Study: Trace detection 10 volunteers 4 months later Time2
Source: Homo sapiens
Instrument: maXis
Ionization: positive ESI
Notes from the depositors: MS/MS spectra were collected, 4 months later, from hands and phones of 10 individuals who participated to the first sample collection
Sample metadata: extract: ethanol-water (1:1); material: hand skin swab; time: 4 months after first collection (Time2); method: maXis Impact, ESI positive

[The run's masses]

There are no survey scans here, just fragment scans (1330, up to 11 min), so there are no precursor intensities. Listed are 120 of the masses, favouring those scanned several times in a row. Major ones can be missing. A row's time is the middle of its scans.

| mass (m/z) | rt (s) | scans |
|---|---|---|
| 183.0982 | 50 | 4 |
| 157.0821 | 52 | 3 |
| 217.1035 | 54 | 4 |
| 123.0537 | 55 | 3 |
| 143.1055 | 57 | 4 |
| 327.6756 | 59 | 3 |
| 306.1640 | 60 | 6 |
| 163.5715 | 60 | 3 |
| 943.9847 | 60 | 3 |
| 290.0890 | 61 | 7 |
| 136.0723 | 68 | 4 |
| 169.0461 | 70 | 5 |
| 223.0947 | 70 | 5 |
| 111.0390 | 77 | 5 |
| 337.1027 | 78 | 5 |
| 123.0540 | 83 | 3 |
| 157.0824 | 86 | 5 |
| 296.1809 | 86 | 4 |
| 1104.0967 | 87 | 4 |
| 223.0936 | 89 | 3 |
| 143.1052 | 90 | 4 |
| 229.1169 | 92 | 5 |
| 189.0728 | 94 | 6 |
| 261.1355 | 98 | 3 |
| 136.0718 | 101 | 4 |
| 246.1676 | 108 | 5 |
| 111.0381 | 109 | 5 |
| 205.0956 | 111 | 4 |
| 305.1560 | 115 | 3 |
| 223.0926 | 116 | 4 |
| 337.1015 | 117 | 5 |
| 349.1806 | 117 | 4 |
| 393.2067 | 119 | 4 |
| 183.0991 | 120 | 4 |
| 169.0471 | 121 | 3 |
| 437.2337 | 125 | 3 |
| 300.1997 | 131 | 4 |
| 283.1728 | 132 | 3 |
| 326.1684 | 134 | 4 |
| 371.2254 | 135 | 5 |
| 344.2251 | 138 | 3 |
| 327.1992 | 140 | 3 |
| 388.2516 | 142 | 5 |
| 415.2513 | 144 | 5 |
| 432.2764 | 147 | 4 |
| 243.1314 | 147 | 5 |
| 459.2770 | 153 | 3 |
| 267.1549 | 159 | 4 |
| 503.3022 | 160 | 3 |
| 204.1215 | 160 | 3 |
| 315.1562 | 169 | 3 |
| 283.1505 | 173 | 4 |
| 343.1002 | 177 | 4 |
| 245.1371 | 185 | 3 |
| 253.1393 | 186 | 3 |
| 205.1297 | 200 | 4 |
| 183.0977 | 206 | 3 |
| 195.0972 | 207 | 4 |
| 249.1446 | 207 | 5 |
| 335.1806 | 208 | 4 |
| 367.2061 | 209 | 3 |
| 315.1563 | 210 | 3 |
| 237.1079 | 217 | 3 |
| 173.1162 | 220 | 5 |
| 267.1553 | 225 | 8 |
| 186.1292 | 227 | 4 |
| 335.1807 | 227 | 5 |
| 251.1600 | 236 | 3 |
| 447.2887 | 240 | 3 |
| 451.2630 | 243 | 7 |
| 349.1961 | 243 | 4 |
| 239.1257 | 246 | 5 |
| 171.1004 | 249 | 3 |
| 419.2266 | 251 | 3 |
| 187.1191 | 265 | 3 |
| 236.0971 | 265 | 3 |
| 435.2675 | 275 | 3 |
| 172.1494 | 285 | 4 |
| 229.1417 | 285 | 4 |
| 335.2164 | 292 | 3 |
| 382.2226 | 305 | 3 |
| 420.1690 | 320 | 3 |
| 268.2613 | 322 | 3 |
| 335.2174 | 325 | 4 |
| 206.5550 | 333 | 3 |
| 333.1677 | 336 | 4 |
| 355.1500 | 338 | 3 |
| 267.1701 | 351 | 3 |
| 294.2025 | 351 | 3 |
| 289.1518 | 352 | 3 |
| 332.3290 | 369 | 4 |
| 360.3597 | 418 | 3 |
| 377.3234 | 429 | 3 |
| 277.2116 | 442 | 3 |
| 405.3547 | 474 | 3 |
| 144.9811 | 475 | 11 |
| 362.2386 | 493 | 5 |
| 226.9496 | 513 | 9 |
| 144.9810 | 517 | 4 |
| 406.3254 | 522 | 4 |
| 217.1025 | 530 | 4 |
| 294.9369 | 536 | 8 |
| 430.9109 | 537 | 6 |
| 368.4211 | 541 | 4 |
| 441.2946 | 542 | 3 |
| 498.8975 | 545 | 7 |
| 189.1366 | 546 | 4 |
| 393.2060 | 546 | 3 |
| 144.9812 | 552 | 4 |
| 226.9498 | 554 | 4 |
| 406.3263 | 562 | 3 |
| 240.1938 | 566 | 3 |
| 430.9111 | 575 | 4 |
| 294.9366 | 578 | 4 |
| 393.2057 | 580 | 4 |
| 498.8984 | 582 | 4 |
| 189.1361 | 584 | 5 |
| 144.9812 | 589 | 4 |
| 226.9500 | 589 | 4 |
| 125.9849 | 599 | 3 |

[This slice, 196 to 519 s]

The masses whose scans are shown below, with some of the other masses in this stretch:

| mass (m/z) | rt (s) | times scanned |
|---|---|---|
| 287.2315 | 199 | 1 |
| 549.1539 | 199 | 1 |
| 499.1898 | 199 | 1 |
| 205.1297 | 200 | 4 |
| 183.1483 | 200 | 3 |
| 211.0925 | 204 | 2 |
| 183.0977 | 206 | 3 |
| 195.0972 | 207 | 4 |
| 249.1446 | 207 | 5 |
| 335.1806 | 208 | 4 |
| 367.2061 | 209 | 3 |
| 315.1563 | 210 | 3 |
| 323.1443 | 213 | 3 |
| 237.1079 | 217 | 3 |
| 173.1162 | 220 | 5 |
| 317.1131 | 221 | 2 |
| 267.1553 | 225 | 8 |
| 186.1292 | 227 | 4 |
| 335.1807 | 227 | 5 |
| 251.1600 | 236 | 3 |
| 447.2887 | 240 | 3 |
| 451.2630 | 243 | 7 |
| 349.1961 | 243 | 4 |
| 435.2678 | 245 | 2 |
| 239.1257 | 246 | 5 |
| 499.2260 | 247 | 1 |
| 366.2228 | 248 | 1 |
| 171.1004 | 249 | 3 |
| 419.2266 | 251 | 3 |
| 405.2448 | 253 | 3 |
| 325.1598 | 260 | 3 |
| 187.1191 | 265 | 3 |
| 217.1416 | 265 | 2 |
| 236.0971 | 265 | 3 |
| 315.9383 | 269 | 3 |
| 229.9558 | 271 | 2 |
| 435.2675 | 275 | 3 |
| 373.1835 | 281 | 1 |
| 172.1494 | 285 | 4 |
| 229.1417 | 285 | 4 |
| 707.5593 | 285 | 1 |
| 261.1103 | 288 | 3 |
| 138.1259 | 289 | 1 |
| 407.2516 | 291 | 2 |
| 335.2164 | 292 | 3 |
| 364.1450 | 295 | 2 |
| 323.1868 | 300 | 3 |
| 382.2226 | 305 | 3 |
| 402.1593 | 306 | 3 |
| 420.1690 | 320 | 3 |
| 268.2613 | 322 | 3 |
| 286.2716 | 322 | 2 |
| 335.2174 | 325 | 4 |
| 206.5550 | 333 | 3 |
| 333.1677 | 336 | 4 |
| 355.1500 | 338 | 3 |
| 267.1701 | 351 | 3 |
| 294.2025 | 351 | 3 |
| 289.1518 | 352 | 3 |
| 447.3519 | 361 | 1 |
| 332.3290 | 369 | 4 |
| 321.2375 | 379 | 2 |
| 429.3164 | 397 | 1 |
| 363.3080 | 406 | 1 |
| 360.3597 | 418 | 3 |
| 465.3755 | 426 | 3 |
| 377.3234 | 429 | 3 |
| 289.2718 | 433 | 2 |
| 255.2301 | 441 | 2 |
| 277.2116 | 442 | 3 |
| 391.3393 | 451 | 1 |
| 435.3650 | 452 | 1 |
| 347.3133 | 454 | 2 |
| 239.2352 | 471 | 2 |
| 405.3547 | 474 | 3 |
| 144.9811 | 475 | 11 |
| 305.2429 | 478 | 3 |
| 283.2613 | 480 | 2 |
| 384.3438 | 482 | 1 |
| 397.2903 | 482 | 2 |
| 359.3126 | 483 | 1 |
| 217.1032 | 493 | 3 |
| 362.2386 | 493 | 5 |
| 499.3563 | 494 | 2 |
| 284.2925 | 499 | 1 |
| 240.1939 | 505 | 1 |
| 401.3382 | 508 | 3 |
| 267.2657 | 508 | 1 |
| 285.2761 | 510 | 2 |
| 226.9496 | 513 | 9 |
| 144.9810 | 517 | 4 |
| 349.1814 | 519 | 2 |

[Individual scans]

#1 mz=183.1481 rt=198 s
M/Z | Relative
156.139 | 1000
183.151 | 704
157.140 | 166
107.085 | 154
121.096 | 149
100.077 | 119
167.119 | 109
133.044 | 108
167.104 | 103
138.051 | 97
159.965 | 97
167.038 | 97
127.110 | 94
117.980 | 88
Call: Best ion formula, uncertain: C10H19N2O+. This scan alone may not settle the call. Confidence 0.79.
Assigned peaks:
- 183.151 precursor
- 167.119 C9H15N2O+ (CH4 lost)
- 156.139 C9H18NO+ (HCN lost)
- 127.110 C8H15O+ (C2H4N2 lost)
- 107.085 C8H11+ (C2H8N2O lost)
- 100.077 C5H10NO+ (C5H9N lost)

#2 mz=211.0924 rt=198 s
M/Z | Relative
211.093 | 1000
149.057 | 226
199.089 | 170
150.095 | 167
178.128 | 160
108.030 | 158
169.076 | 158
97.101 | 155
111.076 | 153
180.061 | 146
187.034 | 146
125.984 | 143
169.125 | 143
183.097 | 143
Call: The ion is C9H16NaO4+. This ion alone may not settle the call. Much of the strong signal is not assigned to this ion.

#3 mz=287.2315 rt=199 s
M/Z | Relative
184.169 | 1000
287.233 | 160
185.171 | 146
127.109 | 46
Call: Likely carboxymethyl-dimethyl-[3-(octanoylamino)propyl]azanium, CCCCCCCC(=O)NCCC[N+](C)(C)CC(=O)[O-] (C15H30N2O3, [M+H]+). This scan alone may not settle the call. Confidence 0.74.
Assigned peaks:
- 287.233 precursor
- 184.169 C11H22NO+ from *CCCNC(=O)CCCCCCC
Candidates for C15H30N2O3 [M+H]+, with the chance of each:
- carboxymethyl-dimethyl-[3-(octanoylamino)propyl]azanium, CCCCCCCC(=O)NCCC[N+](C)(C)CC(=O)[O-] (74%)
- not listed (26%)

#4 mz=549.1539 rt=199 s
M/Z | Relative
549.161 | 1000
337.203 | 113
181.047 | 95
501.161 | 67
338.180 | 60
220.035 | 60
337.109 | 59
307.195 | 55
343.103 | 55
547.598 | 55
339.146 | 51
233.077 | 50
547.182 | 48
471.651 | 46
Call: The ion is C24H30NaO13+. This ion alone may not settle the call.

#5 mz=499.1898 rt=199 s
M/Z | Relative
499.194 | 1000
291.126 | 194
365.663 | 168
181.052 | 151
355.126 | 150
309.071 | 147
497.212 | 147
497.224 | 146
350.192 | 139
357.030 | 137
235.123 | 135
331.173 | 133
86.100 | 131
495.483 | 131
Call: Best ion formula, uncertain: C25H32NaO9+. This ion alone may not settle the call. Much of the strong signal is not assigned to this ion.

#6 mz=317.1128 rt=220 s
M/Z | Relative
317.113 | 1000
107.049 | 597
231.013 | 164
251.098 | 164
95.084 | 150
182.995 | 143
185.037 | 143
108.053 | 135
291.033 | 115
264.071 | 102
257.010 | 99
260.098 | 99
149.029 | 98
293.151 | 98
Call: Best ion formula, uncertain: C15H22ClO5+. This spectrum alone may not be enough to confirm it.

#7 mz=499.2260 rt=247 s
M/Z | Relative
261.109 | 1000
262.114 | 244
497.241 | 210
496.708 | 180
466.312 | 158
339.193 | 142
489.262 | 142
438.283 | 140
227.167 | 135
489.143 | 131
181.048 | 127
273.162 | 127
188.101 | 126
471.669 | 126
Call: Likely formula C13H18O4 ([2M+Na]+, ion C26H36NaO8+). Confidence 0.93. Class: Benzene and substituted derivatives. This ion alone may not settle the call.

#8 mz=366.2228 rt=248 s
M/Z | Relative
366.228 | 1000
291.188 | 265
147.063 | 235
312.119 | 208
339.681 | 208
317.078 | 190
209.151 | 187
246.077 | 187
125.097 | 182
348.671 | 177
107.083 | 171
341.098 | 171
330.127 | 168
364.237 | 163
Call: Best ion formula, uncertain: C18H33NNaO5+. This ion alone may not settle the call.

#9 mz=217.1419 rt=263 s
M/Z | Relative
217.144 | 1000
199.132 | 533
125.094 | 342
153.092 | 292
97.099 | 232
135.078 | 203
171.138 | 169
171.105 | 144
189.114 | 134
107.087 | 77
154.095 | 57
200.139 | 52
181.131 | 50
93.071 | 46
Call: Likely formula C11H20O4 ([M+H]+, ion C11H21O4+). Confidence 0.90.
Assigned peaks:
- 217.144 precursor
- 199.132 C11H19O3+ (H2O lost)
- 189.114 C9H17O4+ (C2H4 lost)
- 171.138 C10H19O2+ (CH2O2 lost)
- 153.092 C9H13O2+
- 107.087 C8H11+
- 97.099 C7H13+ (C4H8O4 lost)
- 93.071 C7H9+
Candidates for C11H20O4 [M+H]+, with the chance of each:
- azelaic acid monoethyl ester, CCOC(=O)CCCCCCCC(=O)O (54%)
- Undecanedioic acid, O=C(O)CCCCCCCCCC(=O)O (3%)
- not listed (43%)

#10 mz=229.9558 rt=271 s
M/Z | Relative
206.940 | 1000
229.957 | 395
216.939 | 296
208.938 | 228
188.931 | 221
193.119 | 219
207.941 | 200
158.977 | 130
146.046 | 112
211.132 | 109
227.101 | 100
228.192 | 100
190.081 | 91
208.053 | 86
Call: Likely inorganic or metal-containing ion. This scan alone may not settle the call. Confidence 0.75.

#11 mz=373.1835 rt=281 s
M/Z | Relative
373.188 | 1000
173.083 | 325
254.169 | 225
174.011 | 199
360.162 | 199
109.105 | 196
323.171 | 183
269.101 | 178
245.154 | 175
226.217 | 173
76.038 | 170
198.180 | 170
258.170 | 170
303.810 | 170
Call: Best ion formula, uncertain: C18H29O8+. This spectrum alone may not be enough to confirm it. Much of the strong signal is not assigned to this ion.

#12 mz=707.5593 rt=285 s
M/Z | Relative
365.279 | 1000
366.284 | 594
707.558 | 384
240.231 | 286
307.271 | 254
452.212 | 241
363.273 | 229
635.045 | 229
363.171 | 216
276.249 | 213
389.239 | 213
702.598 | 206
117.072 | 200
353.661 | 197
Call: Best ion formula, uncertain: C38H76N4NaO6+. This scan alone may not settle the call.

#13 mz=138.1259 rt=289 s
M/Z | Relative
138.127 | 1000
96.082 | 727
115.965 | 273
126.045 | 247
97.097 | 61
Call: Best ion formula, uncertain: C9H16N+. This scan alone may not settle the call. Confidence 0.70.
Assigned peaks:
- 138.127 precursor
- 96.082 C6H10N+ (C3H6 lost)
Candidates for C9H15N [M+H]+, with the chance of each:
- Triallylamine, C=CCN(CC=C)CC=C (28%)
- not listed (72%)

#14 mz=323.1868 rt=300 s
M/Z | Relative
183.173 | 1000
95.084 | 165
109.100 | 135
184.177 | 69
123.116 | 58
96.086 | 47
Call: Likely formula C15H30O5S ([M+H]+, ion C15H31O5S+). Confidence 0.95.
Assigned peaks:
- 183.173 C12H23O+ (C3H8O4S lost)
- 123.116 C9H15+
- 109.100 C8H13+
- 95.084 C7H11+
Candidates for C15H30O5S [M+H]+, with the chance of each:
- 3-dodecanoyloxypropane-1-sulfonic acid, CCCCCCCCCCCC(=O)OCCCS(=O)(=O)O (23%)
- not listed (77%)

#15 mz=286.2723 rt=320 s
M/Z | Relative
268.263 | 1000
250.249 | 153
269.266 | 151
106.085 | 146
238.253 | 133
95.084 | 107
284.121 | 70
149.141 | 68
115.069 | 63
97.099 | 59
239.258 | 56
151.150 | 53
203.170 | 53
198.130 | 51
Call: Likely formula C17H35NO2 ([M+H]+, ion C17H36NO2+). Confidence 0.91.
Assigned peaks:
- 268.263 C17H34NO+ (H2O lost)
- 238.253 C16H32N+ (CH4O2 lost)
- 106.085 C4H12NO2+ (C13H24 lost)
- 97.099 C7H13+ (C10H23NO2 lost)
- 95.084 C7H11+

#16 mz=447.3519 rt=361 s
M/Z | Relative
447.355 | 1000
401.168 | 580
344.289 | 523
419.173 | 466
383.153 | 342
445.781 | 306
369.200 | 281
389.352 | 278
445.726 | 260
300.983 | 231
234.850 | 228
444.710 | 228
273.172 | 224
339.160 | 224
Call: The ion is C25H48N2NaO3+. This ion alone may not settle the call. Much of the strong signal is not assigned to this ion.

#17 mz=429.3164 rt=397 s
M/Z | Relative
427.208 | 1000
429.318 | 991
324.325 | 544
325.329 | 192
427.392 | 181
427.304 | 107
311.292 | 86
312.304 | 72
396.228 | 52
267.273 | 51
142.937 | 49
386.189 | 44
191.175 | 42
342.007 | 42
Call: Best ion formula, uncertain: C24H45O6+. This scan alone may not settle the call.

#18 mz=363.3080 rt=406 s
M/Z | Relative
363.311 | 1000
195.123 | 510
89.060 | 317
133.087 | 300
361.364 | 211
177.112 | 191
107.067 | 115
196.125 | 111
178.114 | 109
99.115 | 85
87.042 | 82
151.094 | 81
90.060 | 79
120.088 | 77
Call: Likely formula C20H42O5 ([M+H]+, ion C20H43O5+). Confidence 0.92. Class: Organooxygen compounds.
Assigned peaks:
- 363.311 precursor
- 195.123 C8H19O5+ (C12H24 lost)
- 99.115 C7H15+
- 87.042 C4H7O2+

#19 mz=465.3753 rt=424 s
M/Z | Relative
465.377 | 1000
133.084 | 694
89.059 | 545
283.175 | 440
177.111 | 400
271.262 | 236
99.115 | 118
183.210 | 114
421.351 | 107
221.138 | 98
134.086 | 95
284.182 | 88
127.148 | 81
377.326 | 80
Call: Likely formula C25H52O7 ([M+H]+, ion C25H53O7+). Confidence 0.96.
Assigned peaks:
- 465.377 precursor
- 421.351 C23H49O6+ (C2H4O lost)
- 377.326 C21H45O5+ (C4H8O2 lost)
- 283.175 C12H27O7+ (C13H26 lost)
- 271.262 C17H35O2+ (C8H18O5 lost)
- 183.210 C13H27+
- 127.148 C9H19+
- 99.115 C7H15+
Candidates for C25H52O7 [M+H]+, with the chance of each:
- CCCCCCCCCCCCCOCCOCCOCCOCCOCCOCCO (34%)
- CC(C)CCCCCCCCCCOCCOCCOCCOCCOCCOCCO (13%)
- not listed (53%)

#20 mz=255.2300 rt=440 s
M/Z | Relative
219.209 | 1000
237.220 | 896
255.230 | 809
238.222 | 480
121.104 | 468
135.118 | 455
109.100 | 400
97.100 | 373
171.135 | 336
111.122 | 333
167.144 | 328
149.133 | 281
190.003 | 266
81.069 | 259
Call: The ion is C16H31O2+. Confidence 0.97.
Assigned peaks:
- 255.230 precursor
- 237.220 C16H29O+ (H2O lost)
- 219.209 C16H27+ (2 H2O lost)
- 167.144 C11H19O+ (C5H12O lost)
- 135.118 C10H15+
- 109.100 C8H13+ (C8H18O2 lost)
- 97.100 C7H13+ (C9H18O2 lost)
- 81.069 C6H9+ (C10H22O2 lost)

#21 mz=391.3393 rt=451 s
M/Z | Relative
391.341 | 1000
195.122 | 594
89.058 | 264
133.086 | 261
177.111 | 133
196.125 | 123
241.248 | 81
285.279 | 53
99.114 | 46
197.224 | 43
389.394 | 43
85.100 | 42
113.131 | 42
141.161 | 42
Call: Likely formula C22H46O5 ([M+H]+, ion C22H47O5+). Confidence 0.96. Class: Organooxygen compounds.
Assigned peaks:
- 391.341 precursor
- 285.279 C18H37O2+ (C4H10O3 lost)
- 197.224 C14H29+ (C8H18O5 lost)
- 195.122 C8H19O5+ (C14H28 lost)
- 113.131 C8H17+
- 85.100 C6H13+
Candidates for C22H46O5 [M+H]+, with the chance of each:
- 2-[2-[2-(2-tetradecoxyethoxy)ethoxy]ethoxy]ethanol, CCCCCCCCCCCCCCOCCOCCOCCOCCO (48%)
- not listed (52%)

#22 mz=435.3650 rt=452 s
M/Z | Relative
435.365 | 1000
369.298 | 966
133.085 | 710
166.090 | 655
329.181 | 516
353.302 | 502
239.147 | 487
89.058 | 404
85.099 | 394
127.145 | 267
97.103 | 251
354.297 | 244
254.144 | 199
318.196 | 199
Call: The ion is C24H51O6+. This scan alone may not settle the call.

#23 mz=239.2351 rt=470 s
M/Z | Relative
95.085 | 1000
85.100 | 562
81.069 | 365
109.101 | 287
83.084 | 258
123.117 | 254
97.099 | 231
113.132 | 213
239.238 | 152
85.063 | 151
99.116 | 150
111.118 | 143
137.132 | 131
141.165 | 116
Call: The ion is C16H31O+. Confidence 1.00. Class: Fatty Acyls.
Assigned peaks:
- 239.238 precursor
- 141.165 C10H21+ (C6H10O lost)
- 137.132 C10H17+ (C6H14O lost)
- 123.117 C9H15+ (C7H16O lost)
- 113.132 C8H17+ (C8H14O lost)
- 111.118 C8H15+ (C8H16O lost)
- 109.101 C8H13+ (C8H18O lost)
- 99.116 C7H15+ (C9H16O lost)
- 97.099 C7H13+ (C9H18O lost)
- 95.085 C7H11+ (C9H20O lost)
- 85.100 C6H13+ (C10H18O lost)
- 85.063 C5H9O+ (C11H22 lost)
- 83.084 C6H11+ (C10H20O lost)
- 81.069 C6H9+ (C10H22O lost)

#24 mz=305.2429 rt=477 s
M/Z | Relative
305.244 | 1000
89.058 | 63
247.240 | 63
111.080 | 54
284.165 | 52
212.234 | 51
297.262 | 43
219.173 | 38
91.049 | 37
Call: The ion is C18H34NaO2+. This ion alone may not settle the call. Confidence 0.98.
Assigned peaks:
- 305.244 precursor
- 111.080 C7H11O+ (C11H23NaO lost)

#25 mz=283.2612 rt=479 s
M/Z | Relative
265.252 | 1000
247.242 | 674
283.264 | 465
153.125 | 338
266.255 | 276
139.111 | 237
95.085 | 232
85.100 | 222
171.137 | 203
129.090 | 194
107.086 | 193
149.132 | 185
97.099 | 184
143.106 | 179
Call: The ion is C18H35O2+. Confidence 1.00.
Assigned peaks:
- 283.264 precursor
- 265.252 C18H33O+ (H2O lost)
- 247.242 C18H31+ (2 H2O lost)
- 171.137 C10H19O2+ (C8H16 lost)
- 153.125 C10H17O+ (C8H18O lost)
- 149.132 C11H17+
- 143.106 C8H15O2+ (C10H20 lost)
- 139.111 C9H15O+ (C9H20O lost)
- 129.090 C7H13O2+ (C11H22 lost)
- 107.086 C8H11+
- 95.085 C7H11+ (C11H24O2 lost)
- 85.100 C6H13+ (C12H22O2 lost)

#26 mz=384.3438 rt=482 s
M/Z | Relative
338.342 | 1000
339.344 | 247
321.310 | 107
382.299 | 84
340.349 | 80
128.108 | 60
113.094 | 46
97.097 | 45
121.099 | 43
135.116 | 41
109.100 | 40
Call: Best ion formula, uncertain: C23H46NO3+. Confidence 0.54.
Assigned peaks:
- 338.342 C22H44NO+ (CH2O2 lost)
- 135.116 C10H15+
- 128.108 C7H14NO+
- 121.099 C9H13+
- 113.094 C7H13O+
- 109.100 C8H13+

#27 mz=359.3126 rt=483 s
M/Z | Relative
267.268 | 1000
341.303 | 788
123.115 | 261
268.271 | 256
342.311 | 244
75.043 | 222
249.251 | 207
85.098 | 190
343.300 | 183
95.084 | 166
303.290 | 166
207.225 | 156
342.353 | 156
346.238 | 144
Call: Likely formula C21H42O4 ([M+H]+, ion C21H43O4+).

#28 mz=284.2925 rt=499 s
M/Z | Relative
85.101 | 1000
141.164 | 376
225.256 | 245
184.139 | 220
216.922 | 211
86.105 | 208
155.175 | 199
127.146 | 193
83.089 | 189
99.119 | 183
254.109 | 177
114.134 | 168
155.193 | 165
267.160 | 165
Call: Best ion formula, uncertain: C18H38NO+. Much of the strong signal is not assigned to this ion.

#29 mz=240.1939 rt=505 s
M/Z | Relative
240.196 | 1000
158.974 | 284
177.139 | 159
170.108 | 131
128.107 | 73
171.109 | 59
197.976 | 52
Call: Best ion formula, uncertain: C14H26NO2+. This scan alone may not settle the call.

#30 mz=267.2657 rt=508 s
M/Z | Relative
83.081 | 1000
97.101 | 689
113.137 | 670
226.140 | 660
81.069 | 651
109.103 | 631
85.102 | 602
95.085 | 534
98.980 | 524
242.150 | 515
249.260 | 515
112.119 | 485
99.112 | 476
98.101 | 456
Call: Best ion formula, uncertain: C18H35O+.

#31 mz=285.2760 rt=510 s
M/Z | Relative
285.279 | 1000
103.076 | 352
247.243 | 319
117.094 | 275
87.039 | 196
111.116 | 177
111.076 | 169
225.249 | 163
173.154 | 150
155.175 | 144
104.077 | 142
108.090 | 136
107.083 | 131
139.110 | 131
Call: Best ion formula, uncertain: C18H37O2+.

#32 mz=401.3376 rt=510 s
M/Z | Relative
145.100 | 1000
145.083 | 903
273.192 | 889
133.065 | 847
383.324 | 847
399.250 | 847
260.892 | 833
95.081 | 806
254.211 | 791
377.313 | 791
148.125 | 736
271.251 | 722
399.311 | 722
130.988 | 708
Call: Best ion formula, uncertain: C27H45O2+. This scan alone may not settle the call. Much of the strong signal is not assigned to this ion.

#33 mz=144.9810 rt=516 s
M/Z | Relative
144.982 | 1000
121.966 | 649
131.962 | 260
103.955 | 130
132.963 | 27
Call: Likely inorganic or metal-containing ion. Confidence 0.80.

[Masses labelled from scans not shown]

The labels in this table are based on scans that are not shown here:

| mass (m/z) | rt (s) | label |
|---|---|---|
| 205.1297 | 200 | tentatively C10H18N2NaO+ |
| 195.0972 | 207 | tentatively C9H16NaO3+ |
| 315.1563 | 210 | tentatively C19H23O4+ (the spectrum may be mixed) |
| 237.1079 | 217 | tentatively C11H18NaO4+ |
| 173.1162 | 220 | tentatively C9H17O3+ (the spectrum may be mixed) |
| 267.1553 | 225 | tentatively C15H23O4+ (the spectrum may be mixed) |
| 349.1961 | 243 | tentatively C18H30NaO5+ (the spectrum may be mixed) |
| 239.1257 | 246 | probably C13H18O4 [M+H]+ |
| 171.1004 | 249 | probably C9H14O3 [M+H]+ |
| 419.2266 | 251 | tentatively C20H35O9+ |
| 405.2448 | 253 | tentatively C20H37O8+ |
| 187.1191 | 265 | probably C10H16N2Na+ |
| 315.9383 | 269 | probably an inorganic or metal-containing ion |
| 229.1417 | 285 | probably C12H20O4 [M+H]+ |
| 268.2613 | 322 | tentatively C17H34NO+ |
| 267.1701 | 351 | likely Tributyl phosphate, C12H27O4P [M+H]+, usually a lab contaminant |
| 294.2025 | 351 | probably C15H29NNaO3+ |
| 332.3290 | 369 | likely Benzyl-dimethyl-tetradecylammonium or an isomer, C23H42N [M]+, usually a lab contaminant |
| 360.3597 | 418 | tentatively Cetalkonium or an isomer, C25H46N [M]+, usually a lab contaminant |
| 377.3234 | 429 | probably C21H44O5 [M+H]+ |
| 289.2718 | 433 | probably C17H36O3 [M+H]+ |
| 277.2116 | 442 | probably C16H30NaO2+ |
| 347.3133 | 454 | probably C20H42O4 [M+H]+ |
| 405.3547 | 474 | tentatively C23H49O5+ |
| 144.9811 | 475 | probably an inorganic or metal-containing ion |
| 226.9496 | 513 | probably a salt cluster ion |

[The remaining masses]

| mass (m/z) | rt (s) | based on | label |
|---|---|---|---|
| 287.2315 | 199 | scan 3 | likely carboxymethyl-dimethyl-[3-(octanoylamino)propyl]azanium, C15H30N2O3 [M+H]+, usually a lab contaminant |
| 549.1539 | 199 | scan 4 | probably C24H30NaO13+ |
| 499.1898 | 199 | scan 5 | tentatively C25H32NaO9+ (the spectrum may be mixed) |
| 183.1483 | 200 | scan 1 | tentatively C10H19N2O+ |
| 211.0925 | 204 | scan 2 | probably C9H16NaO4+ (the spectrum may be mixed) |
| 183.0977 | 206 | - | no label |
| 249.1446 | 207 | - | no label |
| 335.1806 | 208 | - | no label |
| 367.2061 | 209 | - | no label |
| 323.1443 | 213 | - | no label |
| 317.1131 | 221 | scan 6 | tentatively C15H22ClO5+ |
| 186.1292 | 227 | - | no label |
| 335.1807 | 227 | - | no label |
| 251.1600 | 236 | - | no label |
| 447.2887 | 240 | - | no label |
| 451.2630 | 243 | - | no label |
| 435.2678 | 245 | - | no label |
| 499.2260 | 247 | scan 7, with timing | probably [2M+Na]+ of the molecule that gives 239.1257 (C13H18O4) |
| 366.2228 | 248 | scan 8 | tentatively C18H33NNaO5+ |
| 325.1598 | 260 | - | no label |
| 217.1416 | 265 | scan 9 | probably C11H20O4 [M+H]+ |
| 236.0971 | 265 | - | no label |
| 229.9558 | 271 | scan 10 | probably an inorganic or metal-containing ion |
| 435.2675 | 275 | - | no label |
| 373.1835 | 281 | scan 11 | tentatively C18H29O8+ (the spectrum may be mixed) |
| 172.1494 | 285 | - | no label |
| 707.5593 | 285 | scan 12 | tentatively C38H76N4NaO6+ |
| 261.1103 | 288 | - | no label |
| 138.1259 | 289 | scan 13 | tentatively C9H16N+ |
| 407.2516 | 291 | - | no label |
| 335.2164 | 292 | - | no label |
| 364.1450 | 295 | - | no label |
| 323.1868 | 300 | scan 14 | probably C15H30O5S [M+H]+ |
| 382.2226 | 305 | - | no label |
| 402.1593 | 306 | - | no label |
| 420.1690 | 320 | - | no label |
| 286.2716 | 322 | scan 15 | probably C17H35NO2 [M+H]+ |
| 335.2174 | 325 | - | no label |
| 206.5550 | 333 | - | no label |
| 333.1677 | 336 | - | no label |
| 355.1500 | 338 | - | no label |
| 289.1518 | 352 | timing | probably [M+Na]+ of the molecule that gives 267.1701 (likely Tributyl phosphate), usually a lab contaminant |
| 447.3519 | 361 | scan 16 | probably C25H48N2NaO3+ (the spectrum may be mixed) |
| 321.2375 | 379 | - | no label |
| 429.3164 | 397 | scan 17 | tentatively C24H45O6+ |
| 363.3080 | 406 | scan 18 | probably C20H42O5 [M+H]+ |
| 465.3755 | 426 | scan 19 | probably C25H52O7 [M+H]+ |
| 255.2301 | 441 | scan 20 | C16H31O2+ |
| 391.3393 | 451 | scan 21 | probably C22H46O5 [M+H]+ |
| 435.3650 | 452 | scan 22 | probably C24H51O6+ |
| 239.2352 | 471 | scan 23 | C16H31O+ |
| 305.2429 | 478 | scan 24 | probably C18H34NaO2+ |
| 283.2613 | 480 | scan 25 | C18H35O2+ |
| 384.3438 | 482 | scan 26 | tentatively C23H46NO3+ |
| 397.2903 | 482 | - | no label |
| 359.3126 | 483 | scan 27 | probably C21H42O4 [M+H]+ |
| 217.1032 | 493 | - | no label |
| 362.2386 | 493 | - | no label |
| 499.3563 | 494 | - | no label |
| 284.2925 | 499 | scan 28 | tentatively C18H38NO+ (the spectrum may be mixed) |
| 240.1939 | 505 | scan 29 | tentatively C14H26NO2+ |
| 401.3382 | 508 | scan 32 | tentatively C27H45O2+ (the spectrum may be mixed) |
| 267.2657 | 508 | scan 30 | tentatively C18H35O+ |
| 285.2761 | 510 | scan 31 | tentatively C18H37O2+ |
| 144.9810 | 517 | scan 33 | probably an inorganic or metal-containing ion |
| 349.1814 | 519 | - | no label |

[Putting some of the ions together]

- At 246 s, 2 masses probably come from one molecule, C13H18O4: 239.1257 [M+H]+ and 499.2260 [2M+Na]+.
- At 351 s, 2 masses probably come from one molecule, likely Tributyl phosphate (C12H27O4P), usually a lab contaminant: 267.1701 [M+H]+ and 289.1518 [M+Na]+.